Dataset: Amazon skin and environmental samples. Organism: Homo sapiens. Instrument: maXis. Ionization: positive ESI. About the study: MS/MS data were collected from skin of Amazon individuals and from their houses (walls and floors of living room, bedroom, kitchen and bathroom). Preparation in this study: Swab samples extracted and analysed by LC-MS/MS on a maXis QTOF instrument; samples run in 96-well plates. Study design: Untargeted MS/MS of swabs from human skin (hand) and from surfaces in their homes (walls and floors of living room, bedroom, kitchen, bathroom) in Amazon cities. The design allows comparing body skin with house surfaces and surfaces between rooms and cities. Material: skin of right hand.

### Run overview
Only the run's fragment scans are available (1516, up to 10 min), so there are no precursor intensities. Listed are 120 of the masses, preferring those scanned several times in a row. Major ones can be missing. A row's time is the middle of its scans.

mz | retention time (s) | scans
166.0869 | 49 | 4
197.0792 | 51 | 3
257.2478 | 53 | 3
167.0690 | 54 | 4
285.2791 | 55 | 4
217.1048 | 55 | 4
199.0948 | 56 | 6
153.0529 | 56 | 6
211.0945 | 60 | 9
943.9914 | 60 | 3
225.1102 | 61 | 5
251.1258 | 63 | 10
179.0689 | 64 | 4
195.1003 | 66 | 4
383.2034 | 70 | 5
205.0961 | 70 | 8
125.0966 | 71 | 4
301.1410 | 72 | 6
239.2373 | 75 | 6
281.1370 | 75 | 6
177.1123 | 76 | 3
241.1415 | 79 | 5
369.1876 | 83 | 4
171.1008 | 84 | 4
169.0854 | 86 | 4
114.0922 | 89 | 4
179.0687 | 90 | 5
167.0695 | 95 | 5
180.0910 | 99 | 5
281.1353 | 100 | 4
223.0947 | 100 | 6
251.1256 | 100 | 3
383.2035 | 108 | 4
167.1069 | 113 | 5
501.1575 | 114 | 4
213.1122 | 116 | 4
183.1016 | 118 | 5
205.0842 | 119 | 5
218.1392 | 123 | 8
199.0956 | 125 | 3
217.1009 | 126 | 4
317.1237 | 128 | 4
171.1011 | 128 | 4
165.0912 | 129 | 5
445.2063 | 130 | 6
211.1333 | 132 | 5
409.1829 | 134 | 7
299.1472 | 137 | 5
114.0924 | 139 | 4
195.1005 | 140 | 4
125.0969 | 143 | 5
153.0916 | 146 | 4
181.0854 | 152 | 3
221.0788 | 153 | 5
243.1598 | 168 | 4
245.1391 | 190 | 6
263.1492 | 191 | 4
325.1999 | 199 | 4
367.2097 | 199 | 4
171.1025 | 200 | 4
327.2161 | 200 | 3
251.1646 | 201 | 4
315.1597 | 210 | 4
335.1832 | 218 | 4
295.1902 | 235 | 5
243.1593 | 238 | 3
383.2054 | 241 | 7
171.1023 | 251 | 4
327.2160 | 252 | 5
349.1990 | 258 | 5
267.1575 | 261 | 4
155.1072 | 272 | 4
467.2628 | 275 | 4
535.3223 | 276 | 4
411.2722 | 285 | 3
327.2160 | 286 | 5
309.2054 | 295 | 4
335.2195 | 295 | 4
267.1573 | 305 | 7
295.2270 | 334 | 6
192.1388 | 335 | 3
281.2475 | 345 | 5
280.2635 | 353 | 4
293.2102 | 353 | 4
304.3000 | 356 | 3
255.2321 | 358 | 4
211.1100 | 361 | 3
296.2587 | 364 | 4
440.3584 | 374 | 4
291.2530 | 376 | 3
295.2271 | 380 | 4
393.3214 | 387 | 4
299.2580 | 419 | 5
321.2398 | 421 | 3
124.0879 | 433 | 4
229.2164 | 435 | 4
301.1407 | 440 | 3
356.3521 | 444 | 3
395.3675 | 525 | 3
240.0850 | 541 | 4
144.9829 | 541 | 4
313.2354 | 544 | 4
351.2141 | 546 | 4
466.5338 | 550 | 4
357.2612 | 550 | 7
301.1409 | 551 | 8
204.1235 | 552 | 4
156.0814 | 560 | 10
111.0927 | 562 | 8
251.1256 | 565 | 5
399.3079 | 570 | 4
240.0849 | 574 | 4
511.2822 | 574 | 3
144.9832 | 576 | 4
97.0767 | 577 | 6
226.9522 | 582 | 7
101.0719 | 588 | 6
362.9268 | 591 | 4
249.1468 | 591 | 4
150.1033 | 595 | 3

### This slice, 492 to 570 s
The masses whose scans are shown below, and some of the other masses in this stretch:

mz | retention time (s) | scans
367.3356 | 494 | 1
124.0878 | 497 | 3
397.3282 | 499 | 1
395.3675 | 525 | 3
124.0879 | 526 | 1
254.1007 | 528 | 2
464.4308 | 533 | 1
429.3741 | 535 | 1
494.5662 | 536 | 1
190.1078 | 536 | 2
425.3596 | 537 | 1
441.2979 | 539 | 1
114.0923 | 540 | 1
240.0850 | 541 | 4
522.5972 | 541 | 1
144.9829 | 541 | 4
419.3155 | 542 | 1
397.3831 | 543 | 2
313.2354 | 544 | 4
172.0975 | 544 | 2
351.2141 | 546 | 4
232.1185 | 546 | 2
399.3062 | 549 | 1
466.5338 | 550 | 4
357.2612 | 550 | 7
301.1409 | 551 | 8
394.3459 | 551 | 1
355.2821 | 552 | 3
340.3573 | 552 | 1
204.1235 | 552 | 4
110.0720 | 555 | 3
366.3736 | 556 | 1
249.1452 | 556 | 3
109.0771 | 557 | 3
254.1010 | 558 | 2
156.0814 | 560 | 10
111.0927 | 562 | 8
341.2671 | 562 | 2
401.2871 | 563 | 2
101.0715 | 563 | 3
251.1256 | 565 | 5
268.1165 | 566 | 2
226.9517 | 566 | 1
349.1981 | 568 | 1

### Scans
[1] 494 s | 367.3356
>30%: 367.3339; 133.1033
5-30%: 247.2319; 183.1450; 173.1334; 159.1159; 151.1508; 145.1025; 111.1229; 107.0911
Tentative composition C27H43+.

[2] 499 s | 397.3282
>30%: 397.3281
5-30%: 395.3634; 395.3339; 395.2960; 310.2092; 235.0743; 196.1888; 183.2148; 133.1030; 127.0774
Tentative composition C22H46NaO4+. This ion alone may not settle the call.

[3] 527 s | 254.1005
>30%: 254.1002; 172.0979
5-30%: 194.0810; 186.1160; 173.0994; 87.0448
Tentatively 2-[acetyl(2-acetyloxyethyl)amino]ethyl acetate, CC(=O)OCCN(CCOC(C)=O)C(C)=O (C10H17NO5, [M+Na]+). Estimated probability 0.52. Likely class: Carboxylic acids and derivatives. This scan alone may not settle the call.
Fragment ions: 87.0448 C4H7O2+; 172.0979 C8H14NO3+; 194.0810 C10H12NO3+; 254.1002 C10H17NNaO5+ (precursor)
Ranked candidates for C10H17NO5 [M+Na]+: 2-[acetyl(2-acetyloxyethyl)amino]ethyl acetate, CC(=O)OCCN(CCOC(C)=O)C(C)=O (52%); other (48%)

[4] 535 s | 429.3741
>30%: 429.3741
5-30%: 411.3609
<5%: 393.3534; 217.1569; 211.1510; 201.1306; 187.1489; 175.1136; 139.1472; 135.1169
Tentative composition C29H49O2+.

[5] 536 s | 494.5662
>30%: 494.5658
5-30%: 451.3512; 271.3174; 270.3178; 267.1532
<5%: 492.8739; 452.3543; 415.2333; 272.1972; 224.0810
Tentative composition C34H72N+.

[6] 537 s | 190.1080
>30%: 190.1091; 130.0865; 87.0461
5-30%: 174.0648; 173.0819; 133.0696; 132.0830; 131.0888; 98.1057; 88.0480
Losses from the precursor: NH3 to 173.0819, C2H4O2 to 130.0865. Small ions: 130.0865 C6H12NO2+. No formula scored well. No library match.

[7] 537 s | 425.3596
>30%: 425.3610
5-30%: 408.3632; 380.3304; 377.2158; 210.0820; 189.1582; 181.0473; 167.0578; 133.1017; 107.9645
Tentative composition C24H50NaO4+. This ion alone may not settle the call.

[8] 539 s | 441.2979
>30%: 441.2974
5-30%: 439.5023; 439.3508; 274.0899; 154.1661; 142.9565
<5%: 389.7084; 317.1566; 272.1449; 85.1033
Tentative composition C26H42NaO4+. This scan alone may not settle the call.

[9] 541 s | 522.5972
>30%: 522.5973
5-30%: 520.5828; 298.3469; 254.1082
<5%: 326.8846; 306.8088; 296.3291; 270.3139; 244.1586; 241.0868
Tentative composition C36H76N+.

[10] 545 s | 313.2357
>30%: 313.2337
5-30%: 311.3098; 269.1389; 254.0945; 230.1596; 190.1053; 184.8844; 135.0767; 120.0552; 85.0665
Small ions: 120.0552 C6H6N3+. No formula scored well. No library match.

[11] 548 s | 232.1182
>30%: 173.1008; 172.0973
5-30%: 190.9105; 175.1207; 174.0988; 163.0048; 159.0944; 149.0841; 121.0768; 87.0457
Ion C10H18NO5+, likely [M+H]+ of C10H17NO5; structure open. Some main peaks are unassigned, so the spectrum may be mixed.

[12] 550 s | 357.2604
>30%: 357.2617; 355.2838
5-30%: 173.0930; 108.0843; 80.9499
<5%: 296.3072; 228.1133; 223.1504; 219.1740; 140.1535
No formula scored well. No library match.

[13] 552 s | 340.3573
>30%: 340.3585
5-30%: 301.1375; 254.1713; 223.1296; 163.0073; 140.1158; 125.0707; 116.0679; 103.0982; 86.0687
Tentative composition C22H46NO+. This scan alone may not settle the call.

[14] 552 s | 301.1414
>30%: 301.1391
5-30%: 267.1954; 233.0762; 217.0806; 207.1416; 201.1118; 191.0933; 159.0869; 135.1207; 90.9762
Tentative composition C16H22NaO4+. This scan alone may not settle the call.

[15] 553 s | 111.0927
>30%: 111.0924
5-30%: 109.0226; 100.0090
Tentative composition C6H11N2+. This scan alone may not settle the call.

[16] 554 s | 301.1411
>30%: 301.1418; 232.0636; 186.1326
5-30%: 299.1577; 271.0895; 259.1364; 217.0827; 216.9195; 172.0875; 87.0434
Tentative composition C16H22NaO4+. This scan alone may not settle the call. Some main peaks are unassigned, so the spectrum may be mixed.

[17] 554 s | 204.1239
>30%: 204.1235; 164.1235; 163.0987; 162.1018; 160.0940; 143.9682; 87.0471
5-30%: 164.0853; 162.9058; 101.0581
Tentative composition C9H18NO4+. This scan alone may not settle the call. Some main peaks are unassigned, so the spectrum may be mixed.

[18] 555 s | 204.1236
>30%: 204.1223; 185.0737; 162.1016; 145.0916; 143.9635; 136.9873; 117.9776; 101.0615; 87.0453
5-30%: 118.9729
Tentative composition C9H18NO4+. This scan alone may not settle the call. Some main peaks are unassigned, so the spectrum may be mixed.

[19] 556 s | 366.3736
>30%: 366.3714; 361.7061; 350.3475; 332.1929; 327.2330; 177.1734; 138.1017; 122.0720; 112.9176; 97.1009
Tentative composition C24H48NO+. This scan alone may not settle the call. Some main peaks are unassigned, so the spectrum may be mixed.

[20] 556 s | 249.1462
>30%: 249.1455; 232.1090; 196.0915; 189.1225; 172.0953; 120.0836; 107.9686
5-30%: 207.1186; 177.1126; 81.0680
No formula scored well. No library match.

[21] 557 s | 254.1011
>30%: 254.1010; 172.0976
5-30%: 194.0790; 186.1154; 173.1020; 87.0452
Tentatively 2-[acetyl(2-acetyloxyethyl)amino]ethyl acetate, CC(=O)OCCN(CCOC(C)=O)C(C)=O (C10H17NO5, [M+Na]+). Estimated probability 0.53. Likely class: Carboxylic acids and derivatives. This scan alone may not settle the call.
Fragment ions: 172.0976 C8H14NO3+; 194.0790 C8H13NNaO3+; 254.1010 C10H17NNaO5+ (precursor)
Ranked candidates for C10H17NO5 [M+Na]+: 2-[acetyl(2-acetyloxyethyl)amino]ethyl acetate, CC(=O)OCCN(CCOC(C)=O)C(C)=O (53%); other (47%)

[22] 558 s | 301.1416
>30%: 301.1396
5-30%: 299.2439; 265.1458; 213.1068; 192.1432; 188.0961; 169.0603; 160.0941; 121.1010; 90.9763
Tentative composition C16H22NaO4+. Some main peaks are unassigned, so the spectrum may be mixed.

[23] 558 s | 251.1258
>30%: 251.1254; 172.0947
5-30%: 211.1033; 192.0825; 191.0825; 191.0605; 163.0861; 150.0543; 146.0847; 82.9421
Tentative composition C12H20NaO4+. This scan alone may not settle the call. Some main peaks are unassigned, so the spectrum may be mixed.

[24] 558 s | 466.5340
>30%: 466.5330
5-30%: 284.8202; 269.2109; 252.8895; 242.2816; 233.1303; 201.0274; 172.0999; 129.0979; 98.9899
Tentative composition C32H68N+. This scan alone may not settle the call.

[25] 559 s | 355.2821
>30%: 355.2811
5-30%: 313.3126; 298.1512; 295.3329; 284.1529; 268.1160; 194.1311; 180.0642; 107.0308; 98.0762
Tentative composition C19H40NaO4+. This ion alone may not settle the call.

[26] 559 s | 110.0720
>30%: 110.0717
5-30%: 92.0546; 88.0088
Ion C5H8N3+, likely [M+H]+ of C5H7N3; structure open.

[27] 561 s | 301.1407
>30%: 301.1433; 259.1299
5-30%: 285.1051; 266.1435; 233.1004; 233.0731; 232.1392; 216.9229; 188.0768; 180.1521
Tentative composition C16H22NaO4+. This scan alone may not settle the call. Some main peaks are unassigned, so the spectrum may be mixed.

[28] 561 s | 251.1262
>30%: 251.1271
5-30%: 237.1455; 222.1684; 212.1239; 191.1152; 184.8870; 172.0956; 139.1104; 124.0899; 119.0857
Tentative composition C12H20NaO4+. This scan alone may not settle the call.

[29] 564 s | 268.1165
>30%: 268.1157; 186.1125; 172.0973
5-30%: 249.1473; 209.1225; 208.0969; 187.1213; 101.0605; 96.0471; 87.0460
Ion C11H19NNaO5+, likely [M+Na]+ of C11H19NO5; structure open. This scan alone may not settle the call. Estimated probability 0.73.
Fragment ions: 101.0605 C5H9O2+; 172.0973 C8H14NO3+; 186.1125 C9H16NO3+; 208.0969 C11H14NO3+; 268.1157 C11H19NNaO5+ (precursor)
Ranked candidates for C11H19NO5 [M+Na]+: CC(=O)OCCCN(CCOC(C)=O)C(C)=O (in silico) (8%); CC(=O)OCCN1CCC(O)C1COC(C)=O (4%); other (88%)

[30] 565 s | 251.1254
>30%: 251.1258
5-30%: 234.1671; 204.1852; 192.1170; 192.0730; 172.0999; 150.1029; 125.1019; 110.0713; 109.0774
Tentative composition C12H20NaO4+. This scan alone may not settle the call.

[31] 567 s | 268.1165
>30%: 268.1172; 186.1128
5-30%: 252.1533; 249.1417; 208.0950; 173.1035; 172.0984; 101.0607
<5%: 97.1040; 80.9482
Tentative composition C11H19NNaO5+. Estimated probability 0.57.
Fragment ions: 101.0607 C5H9O2+; 186.1128 C9H16NO3+; 208.0950 C9H15NNaO3+; 268.1172 C11H19NNaO5+ (precursor)
Ranked candidates for C11H19NO5 [M+Na]+: CC(=O)OCCCN(CCOC(C)=O)C(C)=O (in silico) (11%); CC(=O)OCCN1CCC(O)C1COC(C)=O (5%); other (84%)

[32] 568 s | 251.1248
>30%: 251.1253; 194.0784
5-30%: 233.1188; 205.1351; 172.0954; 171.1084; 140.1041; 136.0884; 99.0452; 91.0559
Tentative composition C12H20NaO4+. This scan alone may not settle the call.

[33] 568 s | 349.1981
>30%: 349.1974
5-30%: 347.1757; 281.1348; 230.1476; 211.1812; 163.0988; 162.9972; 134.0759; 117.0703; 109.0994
Losses from the precursor: C5H8 to 281.1348. Small ions: 117.0703 C9H9+. No formula scored well. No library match.

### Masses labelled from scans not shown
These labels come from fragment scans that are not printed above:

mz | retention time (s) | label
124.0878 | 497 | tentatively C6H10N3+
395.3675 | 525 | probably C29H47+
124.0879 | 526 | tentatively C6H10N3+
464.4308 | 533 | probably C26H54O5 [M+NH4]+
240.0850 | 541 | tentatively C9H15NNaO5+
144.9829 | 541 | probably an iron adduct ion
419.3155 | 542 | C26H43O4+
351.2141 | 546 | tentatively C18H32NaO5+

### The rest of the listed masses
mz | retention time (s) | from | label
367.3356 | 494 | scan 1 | tentatively C27H43+
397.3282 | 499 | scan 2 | tentatively C22H46NaO4+
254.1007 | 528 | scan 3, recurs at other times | tentatively 2-[acetyl(2-acetyloxyethyl)amino]ethyl acetate, C10H17NO5 [M+Na]+, usually a lab contaminant (perhaps background, or a peak's tail)
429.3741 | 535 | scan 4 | tentatively C29H49O2+
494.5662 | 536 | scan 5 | tentatively C34H72N+
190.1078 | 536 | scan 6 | not assigned
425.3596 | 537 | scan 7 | tentatively C24H50NaO4+
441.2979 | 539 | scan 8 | tentatively C26H42NaO4+
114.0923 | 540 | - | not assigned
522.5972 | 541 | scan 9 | tentatively C36H76N+
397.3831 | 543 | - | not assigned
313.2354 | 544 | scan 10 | not assigned
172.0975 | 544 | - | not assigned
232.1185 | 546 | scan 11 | probably C10H17NO5 [M+H]+ (the spectrum may be mixed)
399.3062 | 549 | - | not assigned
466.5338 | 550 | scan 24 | tentatively C32H68N+
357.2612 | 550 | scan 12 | not assigned
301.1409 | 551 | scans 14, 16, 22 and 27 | tentatively C16H22NaO4+
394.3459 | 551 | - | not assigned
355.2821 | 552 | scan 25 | tentatively C19H40NaO4+
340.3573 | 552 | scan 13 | tentatively C22H46NO+
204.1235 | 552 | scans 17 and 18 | tentatively C9H18NO4+ (the spectrum may be mixed)
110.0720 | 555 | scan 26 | probably C5H7N3 [M+H]+
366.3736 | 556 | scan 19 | tentatively C24H48NO+ (the spectrum may be mixed)
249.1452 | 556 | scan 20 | not assigned
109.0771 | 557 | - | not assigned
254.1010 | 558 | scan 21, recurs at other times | tentatively 2-[acetyl(2-acetyloxyethyl)amino]ethyl acetate, C10H17NO5 [M+Na]+, usually a lab contaminant (perhaps background, or a peak's tail)
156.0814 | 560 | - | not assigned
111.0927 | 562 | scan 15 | tentatively C6H11N2+
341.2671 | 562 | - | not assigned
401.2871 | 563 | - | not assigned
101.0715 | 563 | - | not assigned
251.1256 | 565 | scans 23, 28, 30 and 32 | tentatively C12H20NaO4+ (the spectrum may be mixed)
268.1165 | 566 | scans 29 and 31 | probably C11H19NO5 [M+Na]+
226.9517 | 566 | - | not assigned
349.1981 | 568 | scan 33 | not assigned